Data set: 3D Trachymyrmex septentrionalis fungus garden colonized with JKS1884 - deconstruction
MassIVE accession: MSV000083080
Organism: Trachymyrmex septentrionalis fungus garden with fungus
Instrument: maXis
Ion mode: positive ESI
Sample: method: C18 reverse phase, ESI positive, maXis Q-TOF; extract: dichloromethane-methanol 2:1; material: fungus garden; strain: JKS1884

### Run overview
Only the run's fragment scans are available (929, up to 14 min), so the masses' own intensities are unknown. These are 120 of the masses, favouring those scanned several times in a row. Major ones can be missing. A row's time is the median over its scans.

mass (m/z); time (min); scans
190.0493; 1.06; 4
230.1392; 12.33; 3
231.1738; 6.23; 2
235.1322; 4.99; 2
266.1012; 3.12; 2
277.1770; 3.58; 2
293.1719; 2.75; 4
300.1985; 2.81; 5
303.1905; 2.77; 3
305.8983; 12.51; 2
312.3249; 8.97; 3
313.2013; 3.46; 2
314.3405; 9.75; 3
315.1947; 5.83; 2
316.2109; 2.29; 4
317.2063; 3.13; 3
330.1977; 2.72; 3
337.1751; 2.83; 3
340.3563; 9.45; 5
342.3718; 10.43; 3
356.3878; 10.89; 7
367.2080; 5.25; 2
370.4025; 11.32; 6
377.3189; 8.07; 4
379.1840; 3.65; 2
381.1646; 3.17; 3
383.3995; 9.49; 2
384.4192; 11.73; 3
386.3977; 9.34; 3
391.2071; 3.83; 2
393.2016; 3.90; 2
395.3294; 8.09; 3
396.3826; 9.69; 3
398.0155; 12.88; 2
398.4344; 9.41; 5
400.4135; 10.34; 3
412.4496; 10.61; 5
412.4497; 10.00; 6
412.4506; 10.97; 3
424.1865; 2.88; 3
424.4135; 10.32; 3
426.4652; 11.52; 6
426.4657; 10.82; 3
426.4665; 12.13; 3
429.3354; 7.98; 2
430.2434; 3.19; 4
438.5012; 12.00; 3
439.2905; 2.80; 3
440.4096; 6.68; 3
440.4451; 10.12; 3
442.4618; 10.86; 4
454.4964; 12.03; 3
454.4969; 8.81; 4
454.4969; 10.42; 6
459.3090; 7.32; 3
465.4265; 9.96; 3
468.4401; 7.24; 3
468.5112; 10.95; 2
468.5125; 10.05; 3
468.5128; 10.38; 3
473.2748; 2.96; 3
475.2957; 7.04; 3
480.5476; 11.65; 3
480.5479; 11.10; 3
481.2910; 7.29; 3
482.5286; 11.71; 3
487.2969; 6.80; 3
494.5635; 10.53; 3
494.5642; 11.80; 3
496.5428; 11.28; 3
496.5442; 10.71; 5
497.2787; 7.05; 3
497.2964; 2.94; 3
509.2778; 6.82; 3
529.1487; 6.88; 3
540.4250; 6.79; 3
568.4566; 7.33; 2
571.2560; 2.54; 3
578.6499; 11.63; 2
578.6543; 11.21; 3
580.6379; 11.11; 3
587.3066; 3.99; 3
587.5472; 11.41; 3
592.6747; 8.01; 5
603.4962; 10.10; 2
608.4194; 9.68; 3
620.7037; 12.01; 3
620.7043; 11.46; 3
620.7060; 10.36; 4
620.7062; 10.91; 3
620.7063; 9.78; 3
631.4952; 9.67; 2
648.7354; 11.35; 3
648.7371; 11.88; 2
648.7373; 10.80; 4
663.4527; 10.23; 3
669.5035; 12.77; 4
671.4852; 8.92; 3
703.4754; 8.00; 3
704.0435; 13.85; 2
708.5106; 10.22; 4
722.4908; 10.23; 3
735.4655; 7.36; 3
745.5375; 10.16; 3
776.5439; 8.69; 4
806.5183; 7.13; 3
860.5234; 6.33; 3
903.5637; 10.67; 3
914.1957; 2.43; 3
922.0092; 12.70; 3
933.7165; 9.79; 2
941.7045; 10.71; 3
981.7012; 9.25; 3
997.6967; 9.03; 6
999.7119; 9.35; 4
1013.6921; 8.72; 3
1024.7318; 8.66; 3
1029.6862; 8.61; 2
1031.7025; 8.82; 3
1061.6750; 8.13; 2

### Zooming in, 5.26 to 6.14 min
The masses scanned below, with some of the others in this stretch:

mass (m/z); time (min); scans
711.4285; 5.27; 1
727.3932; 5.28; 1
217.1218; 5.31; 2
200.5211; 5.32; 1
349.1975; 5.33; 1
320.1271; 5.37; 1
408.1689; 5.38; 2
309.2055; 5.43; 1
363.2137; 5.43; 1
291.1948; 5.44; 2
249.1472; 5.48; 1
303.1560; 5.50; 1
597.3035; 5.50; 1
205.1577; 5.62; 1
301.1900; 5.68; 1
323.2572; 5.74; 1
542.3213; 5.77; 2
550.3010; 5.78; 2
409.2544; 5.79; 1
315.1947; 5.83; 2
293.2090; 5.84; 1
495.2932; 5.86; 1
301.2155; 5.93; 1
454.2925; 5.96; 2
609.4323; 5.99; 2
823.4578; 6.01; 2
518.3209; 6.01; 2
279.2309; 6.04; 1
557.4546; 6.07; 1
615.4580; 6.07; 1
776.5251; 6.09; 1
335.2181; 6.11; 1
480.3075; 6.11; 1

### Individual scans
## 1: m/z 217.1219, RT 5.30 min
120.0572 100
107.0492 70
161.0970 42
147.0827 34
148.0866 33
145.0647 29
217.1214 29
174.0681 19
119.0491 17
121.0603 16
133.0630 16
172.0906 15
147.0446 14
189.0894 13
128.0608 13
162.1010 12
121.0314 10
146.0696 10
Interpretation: Tentative composition C14H17O2+. A better scan would help confirm this. (p = 0.90).
Annotated peaks:
- 107.0492: C7H7O+ (C7H10O lost)
- 119.0491: C8H7O+ (C6H10O lost)
- 120.0572: C8H8O+•
- 128.0608: C10H8+•
- 145.0647: C10H9O+ (C4H8O lost)
- 147.0446: C9H7O2+ (C5H10 lost)
- 174.0681: C11H10O2+•
- 217.1214: C14H17O2+ (precursor)

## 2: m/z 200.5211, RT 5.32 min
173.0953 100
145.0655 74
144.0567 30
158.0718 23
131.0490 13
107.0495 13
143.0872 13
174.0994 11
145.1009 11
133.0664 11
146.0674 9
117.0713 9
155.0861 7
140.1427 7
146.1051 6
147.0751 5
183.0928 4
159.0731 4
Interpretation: Not annotated.

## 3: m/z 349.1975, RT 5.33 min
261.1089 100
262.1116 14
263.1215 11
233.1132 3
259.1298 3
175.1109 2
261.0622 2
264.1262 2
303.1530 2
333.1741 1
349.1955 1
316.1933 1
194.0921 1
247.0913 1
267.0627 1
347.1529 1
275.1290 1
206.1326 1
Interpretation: Tentative composition C18H30NaO5+. Another ion of the same compound would help confirm this. (p = 0.73).
Annotated peaks:
- 261.1089: C13H18NaO4+ (C5H12O lost)
- 349.1955: C18H30NaO5+ (precursor)

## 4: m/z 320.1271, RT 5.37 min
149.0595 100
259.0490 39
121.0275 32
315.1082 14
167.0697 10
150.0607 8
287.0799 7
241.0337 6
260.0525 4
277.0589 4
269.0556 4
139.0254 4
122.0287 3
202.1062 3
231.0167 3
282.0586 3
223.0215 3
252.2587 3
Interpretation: Formula candidates: C12H22N3O5S+ 0.11.

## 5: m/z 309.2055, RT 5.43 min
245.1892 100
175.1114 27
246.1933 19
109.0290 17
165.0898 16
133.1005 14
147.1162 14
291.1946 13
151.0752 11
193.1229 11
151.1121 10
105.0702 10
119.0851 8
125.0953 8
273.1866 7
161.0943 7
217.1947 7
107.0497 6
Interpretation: The ion is C18H29O4+. (p = 1.00).
Annotated peaks:
- 105.0702: C8H9+
- 107.0497: C7H7O+
- 109.0290: C6H5O2+
- 119.0851: C9H11+ (C9H18O4 lost)
- 125.0953: C8H13O+ (C10H16O3 lost)
- 133.1005: C10H13+ (C8H16O4 lost)
- 147.1162: C11H15+ (C7H14O4 lost)
- 151.0752: C9H11O2+ (C9H18O2 lost)
- 151.1121: C10H15O+ (C8H14O3 lost)
- 165.0898: C10H13O2+ (C8H16O2 lost)
- 175.1114: C12H15O+ (C6H14O3 lost)
- 193.1229: C12H17O2+ (C6H12O2 lost)
- 217.1947: C16H25+ (C2H4O4 lost)
- 245.1892: C17H25O+ (CH2O2 + H2O lost)
- 291.1946: C18H27O3+ (H2O lost)

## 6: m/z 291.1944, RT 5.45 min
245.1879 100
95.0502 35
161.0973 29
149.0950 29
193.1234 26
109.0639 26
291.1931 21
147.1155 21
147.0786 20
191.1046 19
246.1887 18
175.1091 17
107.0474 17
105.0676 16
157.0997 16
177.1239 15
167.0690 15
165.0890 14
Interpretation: Tentative composition C18H27O3+.

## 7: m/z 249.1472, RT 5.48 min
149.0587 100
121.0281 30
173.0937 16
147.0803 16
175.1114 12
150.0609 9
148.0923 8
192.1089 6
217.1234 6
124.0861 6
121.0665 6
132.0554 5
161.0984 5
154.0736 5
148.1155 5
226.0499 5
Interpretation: The ion is C15H21O3+. (p = 0.94).
Annotated peaks:
- 121.0281: C7H5O2+ (C8H16O lost)
- 147.0803: C10H11O+ (C5H10O2 lost)
- 149.0587: C9H9O2+ (C6H12O lost)
- 175.1114: C12H15O+ (C3H6O2 lost)

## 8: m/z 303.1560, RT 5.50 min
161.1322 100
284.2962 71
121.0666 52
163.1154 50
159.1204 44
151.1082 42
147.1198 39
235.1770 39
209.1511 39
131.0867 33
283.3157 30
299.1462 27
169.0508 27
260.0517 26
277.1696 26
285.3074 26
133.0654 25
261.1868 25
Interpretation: The ion is C16H24NaO4+.

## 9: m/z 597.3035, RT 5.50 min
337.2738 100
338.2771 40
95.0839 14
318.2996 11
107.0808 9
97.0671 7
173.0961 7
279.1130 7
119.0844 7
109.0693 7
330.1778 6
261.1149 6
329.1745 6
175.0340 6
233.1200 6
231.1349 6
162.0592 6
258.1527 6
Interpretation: A weak lead: LPI 18:2, C27H49O12P, [M+H]+. A better scan would help confirm this. (p = 0.54).
Annotated peaks:
- 119.0844: C9H11+
- 173.0961: C12H13O+
- 279.1130: C15H20O3P+
- 337.2738: C21H37O3+

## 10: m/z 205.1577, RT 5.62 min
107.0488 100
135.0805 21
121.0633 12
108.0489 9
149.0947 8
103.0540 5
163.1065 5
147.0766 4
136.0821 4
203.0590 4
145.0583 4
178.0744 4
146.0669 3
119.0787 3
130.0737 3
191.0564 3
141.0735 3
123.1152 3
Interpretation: The ion is C14H21O+. (p = 0.97).
Annotated peaks:
- 103.0540: C8H7+ (C6H14O lost)
- 107.0488: C7H7O+ (C7H14 lost)
- 135.0805: C9H11O+ (C5H10 lost)

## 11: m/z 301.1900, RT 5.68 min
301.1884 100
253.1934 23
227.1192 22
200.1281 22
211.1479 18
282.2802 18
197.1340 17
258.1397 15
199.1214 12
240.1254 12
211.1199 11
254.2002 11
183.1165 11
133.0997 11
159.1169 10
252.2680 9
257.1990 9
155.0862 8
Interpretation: Tentative composition C18H25N2O2+. A better scan would help confirm this.

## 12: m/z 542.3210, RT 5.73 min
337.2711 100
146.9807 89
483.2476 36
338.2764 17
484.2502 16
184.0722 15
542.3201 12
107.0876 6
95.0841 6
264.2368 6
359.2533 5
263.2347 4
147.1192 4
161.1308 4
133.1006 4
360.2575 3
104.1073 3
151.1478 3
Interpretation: C26H50NNaO7P+; most likely C26H50NO7P as [M+Na]+. No structure assigned. (p = 0.96). Class: Glycerophospholipids.
Annotated peaks:
- 146.9807: C2H5NaO4P+
- 359.2533: C21H36NaO3+ (C5H14NO4P lost)
- 483.2476: C23H41NaO7P+ (C3H9N lost)
- 542.3201: C26H50NNaO7P+ (precursor)

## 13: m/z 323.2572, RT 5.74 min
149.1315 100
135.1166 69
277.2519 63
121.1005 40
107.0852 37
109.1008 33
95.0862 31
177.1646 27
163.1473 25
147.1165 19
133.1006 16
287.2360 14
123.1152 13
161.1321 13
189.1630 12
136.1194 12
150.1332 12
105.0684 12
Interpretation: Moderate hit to Imbricatolic Acid, C=C1CCC2C(C)(C(=O)O)CCCC2(C)C1CCC(C)CCO; C20H34O3 as [M+H]+. The formula is firmer than the structure. Class: Lipids and lipid-like molecules > Prenol lipids.
Annotated peaks:
- 95.0862: C7H11+
- 107.0852: C8H11+
- 109.1008: C8H13+
- 121.1005: C9H13+
- 133.1006: C10H13+ (C10H22O3 lost)
- 135.1166: C10H15+ (C10H20O3 lost)
- 147.1165: C11H15+ (C9H20O3 lost)
- 149.1315: C11H17+ (C9H18O3 lost)
- 161.1321: C12H17+ (C8H18O3 lost)
- 163.1473: C12H19+ (C8H16O3 lost)
- 189.1630: C14H21+ (C6H14O3 lost)
- 277.2519: C19H33O+ (CH2O2 lost)
- 287.2360: C20H31O+ (2 H2O lost)

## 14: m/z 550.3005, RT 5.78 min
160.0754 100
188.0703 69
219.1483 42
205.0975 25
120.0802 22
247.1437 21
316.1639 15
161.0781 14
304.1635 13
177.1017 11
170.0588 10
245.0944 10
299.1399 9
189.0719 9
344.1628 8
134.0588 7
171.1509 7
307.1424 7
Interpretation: C30H40N5O5+; most likely C30H39N5O5 as [M+H]+. No structure assigned. (p = 0.81).
Annotated peaks:
- 120.0802: C8H10N+
- 134.0588: C8H8NO+
- 160.0754: C10H10NO+
- 170.0588: C11H8NO+
- 177.1017: C10H13N2O+
- 188.0703: C11H10NO2+
- 205.0975: C11H13N2O2+
- 219.1483: C13H19N2O+
- 247.1437: C14H19N2O2+
- 299.1399: C17H19N2O3+
- 304.1635: C16H22N3O3+
- 307.1424: C19H19N2O2+
- 316.1639: C17H22N3O3+
- 344.1628: C23H22NO2+

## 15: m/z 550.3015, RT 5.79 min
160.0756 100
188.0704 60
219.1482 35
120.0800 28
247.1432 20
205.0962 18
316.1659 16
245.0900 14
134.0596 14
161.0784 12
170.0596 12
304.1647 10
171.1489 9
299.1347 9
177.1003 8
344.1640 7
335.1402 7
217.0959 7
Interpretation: C30H40N5O5+; most likely C30H39N5O5 as [M+H]+. No structure assigned. (p = 0.81).
Annotated peaks:
- 120.0800: C8H10N+
- 134.0596: C8H8NO+
- 160.0756: C10H10NO+
- 170.0596: C11H8NO+
- 171.1489: C9H19N2O+
- 188.0704: C11H10NO2+
- 205.0962: C11H13N2O2+
- 217.0959: C12H13N2O2+
- 219.1482: C13H19N2O+
- 245.0900: C11H11N5O2+•
- 247.1432: C14H19N2O2+
- 299.1347: C12H19N4O5+
- 304.1647: C16H22N3O3+
- 316.1659: C17H22N3O3+
- 344.1640: C23H22NO2+

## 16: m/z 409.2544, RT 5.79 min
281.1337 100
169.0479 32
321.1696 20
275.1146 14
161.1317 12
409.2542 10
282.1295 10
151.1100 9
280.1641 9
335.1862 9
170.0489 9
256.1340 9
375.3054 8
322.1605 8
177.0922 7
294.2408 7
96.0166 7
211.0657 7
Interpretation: By mass alone: 161.1317 C12H17+.

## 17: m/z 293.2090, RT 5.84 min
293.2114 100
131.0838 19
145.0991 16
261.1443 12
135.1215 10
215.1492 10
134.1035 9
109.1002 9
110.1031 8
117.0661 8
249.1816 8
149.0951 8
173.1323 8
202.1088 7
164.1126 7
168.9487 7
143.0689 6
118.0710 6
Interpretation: The ion is C18H29O3+. A better scan would help confirm this.

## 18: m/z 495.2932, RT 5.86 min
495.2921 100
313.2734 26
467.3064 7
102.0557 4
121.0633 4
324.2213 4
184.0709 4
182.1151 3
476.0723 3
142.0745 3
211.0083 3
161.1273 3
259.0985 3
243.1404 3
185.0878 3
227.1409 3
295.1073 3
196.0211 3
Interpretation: Tentative composition C26H40N4NaO4+. Another ion of the same compound would help confirm this. (p = 0.75).
Annotated peaks:
- 121.0633: C6H7N3+•
- 161.1273: C7H17N2O2+
- 182.1151: C8H17NNaO2+
- 184.0709: C7H10N3O3+
- 227.1409: C14H20NaO+
- 313.2734: C19H37O3+ (C7H3N4NaO lost)
- 495.2921: C26H40N4NaO4+ (precursor)

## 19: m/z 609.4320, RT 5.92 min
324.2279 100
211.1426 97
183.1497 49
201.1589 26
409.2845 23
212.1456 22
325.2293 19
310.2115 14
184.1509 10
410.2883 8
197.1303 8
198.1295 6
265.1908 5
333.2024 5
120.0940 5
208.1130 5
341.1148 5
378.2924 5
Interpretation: C31H57N6O6+; most likely C31H56N6O6 as [M+H]+. No structure assigned. (p = 0.79).
Annotated peaks:
- 183.1497: C10H19N2O+
- 201.1589: C10H21N2O2+
- 265.1908: C15H25N2O2+
- 310.2115: C16H28N3O3+
- 324.2279: C17H30N3O3+
Chance of each structure for C31H56N6O6 [M+H]+:
- CCC(C)C(NC(=O)C1CCCN1)C(=O)NC(CC(C)C)C(=O)NC(C)(C)C(=O)N1CCCC1C(=O)NC(CO)C(C)C: 0.12
- something else: 0.88

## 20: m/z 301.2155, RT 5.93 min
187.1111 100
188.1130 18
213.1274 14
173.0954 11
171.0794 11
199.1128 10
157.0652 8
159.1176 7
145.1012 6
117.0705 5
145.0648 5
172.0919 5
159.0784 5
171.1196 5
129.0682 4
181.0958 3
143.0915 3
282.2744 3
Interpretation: C20H29O2+; most likely C20H28O2 as [M+H]+. No structure assigned. (p = 0.84). Class: Prenol lipids.
Annotated peaks:
- 117.0705: C9H9+ (C11H20O2 lost)
- 145.0648: C10H9O+ (C10H20O lost)
- 145.1012: C11H13+ (C9H16O2 lost)
- 157.0652: C11H9O+ (C9H20O lost)
- 171.0794: C12H11O+ (C8H18O lost)
- 173.0954: C12H13O+ (C8H16O lost)
- 187.1111: C13H15O+ (C7H14O lost)
- 213.1274: C15H17O+ (C5H12O lost)
Chance of each structure for C20H28O2 [M+H]+:
- 7-oxodehydroabietinol, CC(C)c1ccc2c(c1)C(=O)CC1C(C)(CO)CCCC21C: 0.24
- something else: 0.76

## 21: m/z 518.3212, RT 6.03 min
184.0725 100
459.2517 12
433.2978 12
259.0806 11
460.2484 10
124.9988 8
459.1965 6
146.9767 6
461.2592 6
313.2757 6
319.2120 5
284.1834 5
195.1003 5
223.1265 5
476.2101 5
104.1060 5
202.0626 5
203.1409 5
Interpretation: A weak lead: LPC 18:3, C26H48NO7P, [M+H]+. (p = 0.58).
Annotated peaks:
- 104.1060: C5H14NO+
- 124.9988: C2H6O4P+
- 184.0725: C5H15NO4P+
- 195.1003: C11H15O3+
- 202.0626: C8H13NO3P+
- 284.1834: C15H26NO4+
- 459.2517: C23H40O7P+ (C3H9N lost)

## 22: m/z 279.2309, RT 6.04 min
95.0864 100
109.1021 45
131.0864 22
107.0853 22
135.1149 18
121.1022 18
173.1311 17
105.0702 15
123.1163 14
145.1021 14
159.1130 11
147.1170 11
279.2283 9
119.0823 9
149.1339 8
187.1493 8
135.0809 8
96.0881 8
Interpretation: The ion is C18H31O2+. A better scan would help confirm this.

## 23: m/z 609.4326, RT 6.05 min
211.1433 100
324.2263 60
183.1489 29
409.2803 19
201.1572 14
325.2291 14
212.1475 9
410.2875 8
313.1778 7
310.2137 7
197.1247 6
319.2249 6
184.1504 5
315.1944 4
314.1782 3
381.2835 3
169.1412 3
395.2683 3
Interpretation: C31H57N6O6+; most likely C31H56N6O6 as [M+H]+. No structure assigned. (p = 0.80).
Annotated peaks:
- 183.1489: C10H19N2O+
- 197.1247: C5H17N4O4+
- 211.1433: C11H19N2O2+
- 315.1944: C20H27O3+
- 324.2263: C17H30N3O3+
- 409.2803: C21H37N4O4+
Chance of each structure for C31H56N6O6 [M+H]+:
- CCC(C)C(NC(=O)C1CCCN1)C(=O)NC(CC(C)C)C(=O)NC(C)(C)C(=O)N1CCCC1C(=O)NC(CO)C(C)C: 0.12
- something else: 0.88

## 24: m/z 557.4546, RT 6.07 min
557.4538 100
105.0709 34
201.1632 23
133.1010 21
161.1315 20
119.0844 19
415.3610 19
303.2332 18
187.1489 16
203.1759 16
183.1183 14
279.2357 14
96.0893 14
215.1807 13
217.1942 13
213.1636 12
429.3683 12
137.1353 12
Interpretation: Tentative composition C36H61O4+.

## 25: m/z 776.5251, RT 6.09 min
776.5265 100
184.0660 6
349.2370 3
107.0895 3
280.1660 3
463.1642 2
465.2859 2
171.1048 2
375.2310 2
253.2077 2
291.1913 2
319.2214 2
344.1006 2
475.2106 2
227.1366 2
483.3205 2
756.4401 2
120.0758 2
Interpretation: Tentative composition C38H71N7NaO8+. Another ion of the same compound would help confirm this. (p = 0.85).
Annotated peaks:
- 120.0758: C3H10N3O2+
- 171.1048: C12H13N+•
- 227.1366: C9H20N2NaO3+
- 483.3205: C27H44N2NaO4+
- 776.5265: C38H71N7NaO8+ (precursor)

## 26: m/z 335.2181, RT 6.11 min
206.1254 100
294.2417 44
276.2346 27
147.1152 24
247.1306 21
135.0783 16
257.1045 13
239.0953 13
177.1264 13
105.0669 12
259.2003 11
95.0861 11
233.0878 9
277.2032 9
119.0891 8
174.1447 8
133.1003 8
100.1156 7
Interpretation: Tentative composition C18H32NaO4+. A better scan would help confirm this. Much of the strong signal is not assigned to this ion.

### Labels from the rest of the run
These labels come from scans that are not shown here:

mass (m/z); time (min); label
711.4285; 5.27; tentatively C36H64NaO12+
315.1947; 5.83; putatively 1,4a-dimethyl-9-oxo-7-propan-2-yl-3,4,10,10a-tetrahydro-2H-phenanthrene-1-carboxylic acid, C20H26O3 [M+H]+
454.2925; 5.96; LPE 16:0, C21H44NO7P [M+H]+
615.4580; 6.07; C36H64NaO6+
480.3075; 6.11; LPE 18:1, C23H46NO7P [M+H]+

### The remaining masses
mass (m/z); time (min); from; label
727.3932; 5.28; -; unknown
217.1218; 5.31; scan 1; tentatively C14H17O2+
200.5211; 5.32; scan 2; unknown
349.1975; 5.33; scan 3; tentatively C18H30NaO5+
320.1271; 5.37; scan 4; unknown
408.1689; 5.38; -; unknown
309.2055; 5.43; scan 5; C18H29O4+
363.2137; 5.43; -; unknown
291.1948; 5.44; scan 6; tentatively C18H27O3+
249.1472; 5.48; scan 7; C15H21O3+
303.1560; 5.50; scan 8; probably C16H24NaO4+
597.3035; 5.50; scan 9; tentatively LPI 18:2, C27H49O12P [M+H]+
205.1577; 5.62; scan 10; C14H21O+
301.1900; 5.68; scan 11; tentatively C18H25N2O2+
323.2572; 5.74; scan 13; tentatively Imbricatolic Acid or an isomer, C20H34O3 [M+H]+
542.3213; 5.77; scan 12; probably C26H50NO7P [M+Na]+
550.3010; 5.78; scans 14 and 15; probably C30H39N5O5 [M+H]+
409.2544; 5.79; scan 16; unknown
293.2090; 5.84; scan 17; probably C18H29O3+
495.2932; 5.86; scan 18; tentatively C26H40N4NaO4+
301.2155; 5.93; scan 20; probably C20H28O2 [M+H]+
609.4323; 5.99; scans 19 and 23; probably C31H56N6O6 [M+H]+
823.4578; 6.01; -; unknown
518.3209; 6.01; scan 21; tentatively LPC 18:3, C26H48NO7P [M+H]+
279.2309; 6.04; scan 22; probably C18H31O2+
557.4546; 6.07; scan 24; tentatively C36H61O4+
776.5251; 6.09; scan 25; tentatively C38H71N7NaO8+
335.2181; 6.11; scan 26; tentatively C18H32NaO4+ (the spectrum may be mixed)